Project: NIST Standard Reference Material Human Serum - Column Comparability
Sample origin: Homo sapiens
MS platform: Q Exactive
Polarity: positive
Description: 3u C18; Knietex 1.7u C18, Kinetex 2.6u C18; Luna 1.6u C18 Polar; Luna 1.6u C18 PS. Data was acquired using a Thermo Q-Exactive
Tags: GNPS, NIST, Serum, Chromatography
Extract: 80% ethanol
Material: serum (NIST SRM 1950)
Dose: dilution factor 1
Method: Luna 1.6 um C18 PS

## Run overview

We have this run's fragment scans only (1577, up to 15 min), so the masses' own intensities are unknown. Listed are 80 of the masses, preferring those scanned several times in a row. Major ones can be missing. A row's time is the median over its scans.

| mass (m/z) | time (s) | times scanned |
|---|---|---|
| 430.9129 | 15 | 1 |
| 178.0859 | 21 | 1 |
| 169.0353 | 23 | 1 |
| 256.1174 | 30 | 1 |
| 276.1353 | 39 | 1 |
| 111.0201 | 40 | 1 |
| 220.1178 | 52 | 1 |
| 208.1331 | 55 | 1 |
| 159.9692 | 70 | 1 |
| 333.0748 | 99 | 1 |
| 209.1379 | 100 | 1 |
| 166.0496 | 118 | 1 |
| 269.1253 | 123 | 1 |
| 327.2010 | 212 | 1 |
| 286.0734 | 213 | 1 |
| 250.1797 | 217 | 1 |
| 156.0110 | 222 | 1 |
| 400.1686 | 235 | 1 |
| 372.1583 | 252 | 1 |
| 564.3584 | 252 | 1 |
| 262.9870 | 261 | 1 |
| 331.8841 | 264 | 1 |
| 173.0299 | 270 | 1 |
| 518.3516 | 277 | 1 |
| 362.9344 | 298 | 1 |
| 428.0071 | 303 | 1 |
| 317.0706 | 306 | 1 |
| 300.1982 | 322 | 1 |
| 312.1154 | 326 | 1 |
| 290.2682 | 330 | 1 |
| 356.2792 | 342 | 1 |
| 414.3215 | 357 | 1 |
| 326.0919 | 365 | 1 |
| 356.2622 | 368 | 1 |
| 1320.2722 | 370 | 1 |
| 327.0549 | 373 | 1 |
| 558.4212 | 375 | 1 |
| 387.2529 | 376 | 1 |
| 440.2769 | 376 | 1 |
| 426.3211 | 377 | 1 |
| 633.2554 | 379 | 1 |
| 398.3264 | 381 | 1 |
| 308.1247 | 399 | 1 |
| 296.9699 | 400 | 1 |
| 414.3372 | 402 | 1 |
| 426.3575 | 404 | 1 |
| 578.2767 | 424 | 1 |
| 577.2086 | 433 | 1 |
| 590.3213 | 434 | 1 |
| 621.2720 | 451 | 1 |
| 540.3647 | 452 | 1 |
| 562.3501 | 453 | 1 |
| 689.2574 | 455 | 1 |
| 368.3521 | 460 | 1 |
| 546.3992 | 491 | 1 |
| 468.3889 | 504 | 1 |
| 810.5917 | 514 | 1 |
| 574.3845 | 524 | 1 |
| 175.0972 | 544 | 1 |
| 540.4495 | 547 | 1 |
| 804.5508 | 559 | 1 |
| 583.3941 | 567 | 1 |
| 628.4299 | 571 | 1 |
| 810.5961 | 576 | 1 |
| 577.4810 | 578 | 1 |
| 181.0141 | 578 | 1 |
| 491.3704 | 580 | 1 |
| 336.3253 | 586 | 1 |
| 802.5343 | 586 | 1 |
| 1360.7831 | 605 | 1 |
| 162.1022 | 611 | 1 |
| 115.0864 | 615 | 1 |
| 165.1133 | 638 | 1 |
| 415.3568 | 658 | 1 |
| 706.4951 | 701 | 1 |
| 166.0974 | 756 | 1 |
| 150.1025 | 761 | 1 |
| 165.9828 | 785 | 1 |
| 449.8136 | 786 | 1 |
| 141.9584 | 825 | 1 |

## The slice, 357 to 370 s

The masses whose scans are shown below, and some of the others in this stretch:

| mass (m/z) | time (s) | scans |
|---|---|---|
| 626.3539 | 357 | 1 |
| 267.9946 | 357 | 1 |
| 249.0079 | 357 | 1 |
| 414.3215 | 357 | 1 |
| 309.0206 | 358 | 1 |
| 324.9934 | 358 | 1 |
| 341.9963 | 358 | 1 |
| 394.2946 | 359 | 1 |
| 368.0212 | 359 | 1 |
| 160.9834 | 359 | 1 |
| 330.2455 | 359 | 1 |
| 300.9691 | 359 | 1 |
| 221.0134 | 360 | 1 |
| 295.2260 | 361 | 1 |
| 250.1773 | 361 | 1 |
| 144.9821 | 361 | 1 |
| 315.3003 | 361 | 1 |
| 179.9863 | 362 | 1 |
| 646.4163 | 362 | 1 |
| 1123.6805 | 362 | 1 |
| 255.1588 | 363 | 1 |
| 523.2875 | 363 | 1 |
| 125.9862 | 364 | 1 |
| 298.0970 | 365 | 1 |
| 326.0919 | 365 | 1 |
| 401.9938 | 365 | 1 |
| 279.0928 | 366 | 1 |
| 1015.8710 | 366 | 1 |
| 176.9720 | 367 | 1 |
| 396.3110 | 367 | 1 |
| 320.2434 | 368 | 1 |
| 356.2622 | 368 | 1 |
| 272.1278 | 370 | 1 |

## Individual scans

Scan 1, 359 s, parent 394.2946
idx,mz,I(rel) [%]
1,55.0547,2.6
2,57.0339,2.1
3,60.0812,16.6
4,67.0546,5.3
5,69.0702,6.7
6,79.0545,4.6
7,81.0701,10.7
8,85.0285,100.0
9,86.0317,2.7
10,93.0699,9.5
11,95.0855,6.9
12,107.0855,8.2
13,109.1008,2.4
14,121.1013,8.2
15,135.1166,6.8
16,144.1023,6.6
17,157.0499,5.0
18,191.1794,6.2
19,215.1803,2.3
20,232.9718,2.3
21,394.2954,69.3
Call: Ion formula C23H40NO4+; adduct and structure open. Estimated probability 1.00. Likely class: Fatty Acyls.
Annotated peaks: 60.0812: C3H10N+; 67.0546: C5H7+; 69.0702: C5H9+; 79.0545: C6H7+; 81.0701: C6H9+; 85.0285: C4H5O2+; 93.0699: C7H9+; 95.0855: C7H11+; 107.0855: C8H11+; 121.1013: C9H13+; 135.1166: C10H15+; 144.1023: C7H14NO2+; 157.0499: C7H9O4+; 191.1794: C14H23+; 394.2954: C23H40NO4+ (precursor)

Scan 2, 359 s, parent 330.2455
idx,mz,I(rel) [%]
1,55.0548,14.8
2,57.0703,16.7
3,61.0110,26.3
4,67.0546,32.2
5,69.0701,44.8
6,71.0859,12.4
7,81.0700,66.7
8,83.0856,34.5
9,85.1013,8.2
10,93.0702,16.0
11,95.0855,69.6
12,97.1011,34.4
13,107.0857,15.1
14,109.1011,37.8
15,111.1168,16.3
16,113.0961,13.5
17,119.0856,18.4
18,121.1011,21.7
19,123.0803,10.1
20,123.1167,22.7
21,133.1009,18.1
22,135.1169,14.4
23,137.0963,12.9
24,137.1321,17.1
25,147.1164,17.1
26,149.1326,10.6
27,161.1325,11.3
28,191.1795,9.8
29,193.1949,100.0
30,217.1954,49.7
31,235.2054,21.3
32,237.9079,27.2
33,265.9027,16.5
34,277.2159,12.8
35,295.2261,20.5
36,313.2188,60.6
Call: Formula only (level 4): C18H35NO2S, [M+H]+.
Annotated peaks: 55.0548: C4H7+; 57.0703: C4H9+; 61.0110: C2H5S+; 67.0546: C5H7+; 69.0701: C5H9+; 71.0859: C5H11+; 81.0700: C6H9+; 83.0856: C6H11+; 85.1013: C6H13+; 93.0702: C7H9+; 95.0855: C7H11+; 97.1011: C7H13+; 107.0857: C8H11+; 109.1011: C8H13+; 111.1168: C8H15+; 113.0961: C7H13O+; 119.0856: C9H11+; 121.1011: C9H13+; 123.0803: C8H11O+; 123.1167: C9H15+; 133.1009: C10H13+; 135.1169: C10H15+; 137.0963: C9H13O+; 137.1321: C10H17+; 147.1164: C11H15+; 149.1326: C11H17+; 161.1325: C12H17+; 191.1795: C14H23+; 193.1949: C14H25+; 217.1954: C16H25+; 235.2054: C16H27O+; 313.2188: C18H33O2S+ (loss of NH3)

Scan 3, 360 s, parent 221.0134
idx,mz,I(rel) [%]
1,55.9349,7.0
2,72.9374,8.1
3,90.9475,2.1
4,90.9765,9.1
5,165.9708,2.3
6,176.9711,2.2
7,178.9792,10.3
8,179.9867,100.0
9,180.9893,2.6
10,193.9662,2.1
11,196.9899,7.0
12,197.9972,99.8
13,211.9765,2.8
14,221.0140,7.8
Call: Likely inorganic or metal-containing ion. Estimated probability 0.80.

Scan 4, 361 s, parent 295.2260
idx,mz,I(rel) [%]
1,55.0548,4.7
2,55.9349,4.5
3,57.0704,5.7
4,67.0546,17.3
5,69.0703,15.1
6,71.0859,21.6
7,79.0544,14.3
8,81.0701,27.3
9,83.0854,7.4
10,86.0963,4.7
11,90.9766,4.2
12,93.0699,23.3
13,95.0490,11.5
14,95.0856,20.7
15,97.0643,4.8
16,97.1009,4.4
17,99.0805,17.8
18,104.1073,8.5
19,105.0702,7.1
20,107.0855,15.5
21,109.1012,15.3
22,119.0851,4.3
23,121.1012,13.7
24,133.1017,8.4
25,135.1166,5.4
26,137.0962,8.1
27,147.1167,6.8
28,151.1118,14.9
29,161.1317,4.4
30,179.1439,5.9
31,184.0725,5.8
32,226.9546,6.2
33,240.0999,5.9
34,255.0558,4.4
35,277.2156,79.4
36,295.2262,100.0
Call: Ion formula C18H31O3+; adduct and structure open. Estimated probability 1.00.
Annotated peaks: 55.0548: C4H7+; 57.0704: C4H9+; 67.0546: C5H7+; 69.0703: C5H9+; 71.0859: C5H11+; 79.0544: C6H7+; 81.0701: C6H9+; 83.0854: C6H11+; 93.0699: C7H9+; 95.0490: C6H7O+; 95.0856: C7H11+; 97.0643: C6H9O+; 97.1009: C7H13+; 99.0805: C6H11O+; 105.0702: C8H9+; 107.0855: C8H11+; 109.1012: C8H13+; 119.0851: C9H11+; 121.1012: C9H13+; 133.1017: C10H13+; 135.1166: C10H15+; 137.0962: C9H13O+; 147.1167: C11H15+; 151.1118: C10H15O+; 161.1317: C12H17+; 277.2156: C18H29O2+ (loss of H2O); 295.2262: C18H31O3+ (precursor)

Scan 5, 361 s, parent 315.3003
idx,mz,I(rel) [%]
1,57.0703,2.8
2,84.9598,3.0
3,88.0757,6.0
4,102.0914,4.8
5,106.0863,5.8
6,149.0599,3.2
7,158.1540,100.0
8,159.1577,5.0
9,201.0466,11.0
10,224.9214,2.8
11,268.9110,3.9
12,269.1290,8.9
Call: The ion at 158.1540 would be the monomer if this is a proton-bound dimer. Fragments with one fitting formula: 158.1540 C9H20NO+, 106.0863 C4H12NO2+, 88.0757 C4H10NO+. Formula candidates: C18H39N2O2+, score 0.42.

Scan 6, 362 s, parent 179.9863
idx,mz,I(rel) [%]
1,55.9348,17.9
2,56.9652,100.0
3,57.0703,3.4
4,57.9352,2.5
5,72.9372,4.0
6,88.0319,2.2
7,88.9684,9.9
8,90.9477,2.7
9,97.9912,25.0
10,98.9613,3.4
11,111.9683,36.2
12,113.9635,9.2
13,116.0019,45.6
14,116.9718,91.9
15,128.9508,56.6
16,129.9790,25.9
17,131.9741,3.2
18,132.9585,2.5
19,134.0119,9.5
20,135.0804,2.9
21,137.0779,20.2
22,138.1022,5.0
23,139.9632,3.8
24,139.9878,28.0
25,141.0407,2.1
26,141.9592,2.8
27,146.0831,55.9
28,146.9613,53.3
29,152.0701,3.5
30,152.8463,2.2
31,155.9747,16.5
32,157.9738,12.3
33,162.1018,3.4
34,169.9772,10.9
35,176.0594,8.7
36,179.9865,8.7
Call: Likely inorganic or metal-containing ion. Estimated probability 0.80.

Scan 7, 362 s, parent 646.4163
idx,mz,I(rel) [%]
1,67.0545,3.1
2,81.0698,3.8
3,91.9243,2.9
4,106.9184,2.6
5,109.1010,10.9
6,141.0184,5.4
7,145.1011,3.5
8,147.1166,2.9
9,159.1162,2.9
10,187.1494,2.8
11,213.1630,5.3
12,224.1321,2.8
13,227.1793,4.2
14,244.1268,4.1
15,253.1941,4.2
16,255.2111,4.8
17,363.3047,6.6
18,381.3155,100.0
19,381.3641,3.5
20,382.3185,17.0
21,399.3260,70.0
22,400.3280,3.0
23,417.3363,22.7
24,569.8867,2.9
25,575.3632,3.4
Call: Likely formula C33H56O11 ([M+NH4]+, ion C33H60NO11+).

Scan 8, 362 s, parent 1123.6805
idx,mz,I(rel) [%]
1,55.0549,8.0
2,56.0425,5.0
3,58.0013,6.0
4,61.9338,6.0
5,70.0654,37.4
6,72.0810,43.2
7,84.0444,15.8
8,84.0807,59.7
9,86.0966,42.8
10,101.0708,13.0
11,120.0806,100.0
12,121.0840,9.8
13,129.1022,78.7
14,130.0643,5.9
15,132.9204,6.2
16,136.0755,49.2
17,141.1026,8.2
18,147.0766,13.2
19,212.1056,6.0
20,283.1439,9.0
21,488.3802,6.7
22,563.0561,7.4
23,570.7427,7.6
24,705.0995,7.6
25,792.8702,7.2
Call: Fragments with one fitting formula: 147.0766 C5H11N2O3+, 141.1026 C7H13N2O+, 136.0755 C8H10NO+, 130.0643 C9H8N+, 129.1022 C6H13N2O+, 120.0806 C8H10N+, 101.0708 C4H9N2O+, 86.0966 C5H12N+, 84.0807 C5H10N+, 84.0444 C4H6NO+, 72.0810 C4H10N+, 70.0654 C4H8N+, 55.0549 C4H7+.

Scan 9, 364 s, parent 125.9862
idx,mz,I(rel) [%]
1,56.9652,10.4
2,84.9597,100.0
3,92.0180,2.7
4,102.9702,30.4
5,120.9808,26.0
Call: Likely calcium adduct ion: CaC3H4NO2+. Estimated probability 0.65.

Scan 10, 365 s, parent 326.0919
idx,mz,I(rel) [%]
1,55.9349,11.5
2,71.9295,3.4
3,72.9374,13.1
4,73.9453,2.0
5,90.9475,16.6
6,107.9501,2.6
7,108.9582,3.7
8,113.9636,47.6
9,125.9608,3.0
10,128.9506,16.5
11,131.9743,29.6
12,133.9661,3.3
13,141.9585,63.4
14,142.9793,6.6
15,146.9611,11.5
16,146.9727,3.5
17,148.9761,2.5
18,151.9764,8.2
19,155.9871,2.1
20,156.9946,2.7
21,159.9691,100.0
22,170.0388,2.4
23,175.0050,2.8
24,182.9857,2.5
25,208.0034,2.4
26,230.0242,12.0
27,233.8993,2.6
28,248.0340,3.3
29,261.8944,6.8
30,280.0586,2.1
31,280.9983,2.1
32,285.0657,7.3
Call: Likely iron adduct ion: FeC13H22N2O4+. Estimated probability 0.88.

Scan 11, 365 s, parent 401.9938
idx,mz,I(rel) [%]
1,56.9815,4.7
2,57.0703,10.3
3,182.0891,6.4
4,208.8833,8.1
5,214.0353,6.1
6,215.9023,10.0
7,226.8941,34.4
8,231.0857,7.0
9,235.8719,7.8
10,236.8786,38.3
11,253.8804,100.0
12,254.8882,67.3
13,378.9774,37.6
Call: Likely inorganic or metal-containing ion. Estimated probability 0.65.

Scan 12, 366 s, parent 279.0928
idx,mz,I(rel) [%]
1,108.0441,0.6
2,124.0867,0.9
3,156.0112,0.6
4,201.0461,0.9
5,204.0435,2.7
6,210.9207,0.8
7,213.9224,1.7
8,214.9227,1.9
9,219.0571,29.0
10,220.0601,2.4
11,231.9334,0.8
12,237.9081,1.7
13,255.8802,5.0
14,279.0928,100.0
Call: Tentative composition C18H16OP+.

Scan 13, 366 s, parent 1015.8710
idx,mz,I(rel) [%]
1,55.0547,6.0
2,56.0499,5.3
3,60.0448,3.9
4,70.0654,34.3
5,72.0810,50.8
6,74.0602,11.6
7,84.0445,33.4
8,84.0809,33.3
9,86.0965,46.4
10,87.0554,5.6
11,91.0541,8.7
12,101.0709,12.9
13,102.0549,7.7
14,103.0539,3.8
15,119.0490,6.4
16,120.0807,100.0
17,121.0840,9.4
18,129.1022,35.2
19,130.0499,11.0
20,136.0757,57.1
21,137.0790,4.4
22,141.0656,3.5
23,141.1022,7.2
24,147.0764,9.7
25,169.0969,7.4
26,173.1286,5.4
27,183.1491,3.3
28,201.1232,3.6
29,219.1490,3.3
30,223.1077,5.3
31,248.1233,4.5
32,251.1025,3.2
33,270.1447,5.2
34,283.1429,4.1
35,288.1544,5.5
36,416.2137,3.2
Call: Fragments with one fitting formula: 173.1286 C8H17N2O2+, 147.0764 C5H11N2O3+, 141.1022 C7H13N2O+, 136.0757 C8H10NO+, 130.0499 C5H8NO3+, 129.1022 C6H13N2O+, 120.0807 C8H10N+, 102.0549 C4H8NO2+, 101.0709 C4H9N2O+, 91.0541 C7H7+, 87.0554 C3H7N2O+, 86.0965 C5H12N+, 84.0809 C5H10N+, 84.0445 C4H6NO+, 74.0602 C3H8NO+, 72.0810 C4H10N+, 70.0654 C4H8N+, 56.0499 C3H6N+, 55.0547 C4H7+.

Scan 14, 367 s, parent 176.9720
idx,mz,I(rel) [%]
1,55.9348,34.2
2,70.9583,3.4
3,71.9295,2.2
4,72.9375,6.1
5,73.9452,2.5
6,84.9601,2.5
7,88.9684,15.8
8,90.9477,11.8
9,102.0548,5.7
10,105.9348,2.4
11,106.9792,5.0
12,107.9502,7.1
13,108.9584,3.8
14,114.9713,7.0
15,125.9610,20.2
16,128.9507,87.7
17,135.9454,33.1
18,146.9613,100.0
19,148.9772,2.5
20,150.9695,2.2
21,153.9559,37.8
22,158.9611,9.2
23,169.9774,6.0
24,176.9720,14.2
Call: Likely inorganic or metal-containing ion. Estimated probability 0.80.

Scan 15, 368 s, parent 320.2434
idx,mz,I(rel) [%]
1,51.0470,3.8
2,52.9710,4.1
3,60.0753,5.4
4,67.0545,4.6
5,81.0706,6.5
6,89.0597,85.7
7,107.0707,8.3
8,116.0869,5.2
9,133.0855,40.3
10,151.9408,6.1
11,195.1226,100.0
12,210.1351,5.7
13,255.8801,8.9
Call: Likely formula C16H30O5 ([M+NH4]+, ion C16H34NO5+). Estimated probability 0.85.
Annotated peaks: 67.0545: C5H7+; 81.0706: C6H9+; 89.0597: C4H9O2+; 107.0707: C4H11O3+; 133.0855: C6H13O3+; 195.1226: C8H19O5+
Chance of each structure for C16H30O5 [M+NH4]+: 2-[2-[2-(2-octa-2,7-dienoxyethoxy)ethoxy]ethoxy]ethanol, C=CCCCC=CCOCCOCCOCCOCCO: 0.18; OCCOCCOCCOCCOC1CCC=CCCC1 (in silico): 0.04; something else: 0.78

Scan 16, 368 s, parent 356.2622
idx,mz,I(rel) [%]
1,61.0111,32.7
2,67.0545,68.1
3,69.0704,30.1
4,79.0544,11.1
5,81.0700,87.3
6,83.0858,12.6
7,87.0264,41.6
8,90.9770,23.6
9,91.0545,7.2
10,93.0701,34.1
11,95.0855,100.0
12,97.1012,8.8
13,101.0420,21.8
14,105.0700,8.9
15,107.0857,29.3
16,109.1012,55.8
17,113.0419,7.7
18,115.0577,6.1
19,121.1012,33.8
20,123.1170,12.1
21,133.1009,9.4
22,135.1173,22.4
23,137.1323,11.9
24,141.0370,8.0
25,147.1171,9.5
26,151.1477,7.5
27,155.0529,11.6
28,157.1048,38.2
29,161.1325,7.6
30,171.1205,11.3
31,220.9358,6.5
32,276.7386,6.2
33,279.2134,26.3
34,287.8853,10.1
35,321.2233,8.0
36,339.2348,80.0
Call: Precursor loses NH3 to 339.2348. Formula candidates: C20H38NO2S+, score 0.75. If C20H38NO2S+: peaks explained: 339.2348 C20H35O2S+, 321.2233 C20H33OS+, 279.2134 C18H31S+, 171.1205 C10H19S+, 161.1325 C12H17+, 157.1048 C9H17S+, 155.0529 C8H11OS+, 151.1477 C11H19+, 147.1171 C11H15+, 141.0370 C7H9OS+, 137.1323 C10H17+, 135.1173 C10H15+, 133.1009 C10H13+, 123.1170 C9H15+, 121.1012 C9H13+, 115.0577 C6H11S+, 113.0419 C6H9S+, 109.1012 C8H13+, 107.0857 C8H11+, 105.0700 C8H9+, 101.0420 C5H9S+, 97.1012 C7H13+, 95.0855 C7H11+, 93.0701 C7H9+, 91.0545 C7H7+, 87.0264 C4H7S+, 83.0858 C6H11+, 81.0700 C6H9+, 79.0544 C6H7+, 69.0704 C5H9+, 67.0545 C5H7+, 61.0111 C2H5S+.

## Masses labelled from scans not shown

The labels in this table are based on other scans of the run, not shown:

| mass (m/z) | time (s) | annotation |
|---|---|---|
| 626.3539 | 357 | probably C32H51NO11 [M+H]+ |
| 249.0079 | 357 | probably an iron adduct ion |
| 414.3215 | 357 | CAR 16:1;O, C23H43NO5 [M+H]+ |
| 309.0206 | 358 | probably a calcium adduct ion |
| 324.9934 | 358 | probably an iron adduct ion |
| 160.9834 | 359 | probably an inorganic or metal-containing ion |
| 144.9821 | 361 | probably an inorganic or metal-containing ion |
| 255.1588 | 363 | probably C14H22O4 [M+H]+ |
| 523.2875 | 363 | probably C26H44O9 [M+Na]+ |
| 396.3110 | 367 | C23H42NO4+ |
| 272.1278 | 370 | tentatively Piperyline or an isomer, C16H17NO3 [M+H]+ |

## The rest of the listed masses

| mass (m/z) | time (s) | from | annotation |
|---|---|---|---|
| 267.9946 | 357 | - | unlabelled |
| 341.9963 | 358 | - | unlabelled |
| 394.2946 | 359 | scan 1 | C23H40NO4+ |
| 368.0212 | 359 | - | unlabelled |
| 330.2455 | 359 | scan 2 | probably C18H35NO2S [M+H]+ |
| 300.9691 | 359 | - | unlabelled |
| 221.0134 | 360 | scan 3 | probably an inorganic or metal-containing ion |
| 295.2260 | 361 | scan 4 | C18H31O3+ |
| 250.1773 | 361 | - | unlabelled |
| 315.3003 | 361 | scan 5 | unlabelled |
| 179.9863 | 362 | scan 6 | probably an inorganic or metal-containing ion |
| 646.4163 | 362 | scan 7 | probably C33H56O11 [M+NH4]+ |
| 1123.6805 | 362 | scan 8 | unlabelled |
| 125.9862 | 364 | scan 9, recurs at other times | probably a calcium adduct ion (perhaps background, or a peak's tail) |
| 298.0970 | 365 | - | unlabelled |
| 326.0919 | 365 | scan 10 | probably an iron adduct ion |
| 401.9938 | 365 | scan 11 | probably an inorganic or metal-containing ion |
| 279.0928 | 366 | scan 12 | tentatively C18H16OP+ |
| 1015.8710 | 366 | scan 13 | unlabelled |
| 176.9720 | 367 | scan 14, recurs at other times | probably an inorganic or metal-containing ion (perhaps background, or a peak's tail) |
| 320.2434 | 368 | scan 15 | probably C16H30O5 [M+NH4]+ |
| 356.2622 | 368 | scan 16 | unlabelled |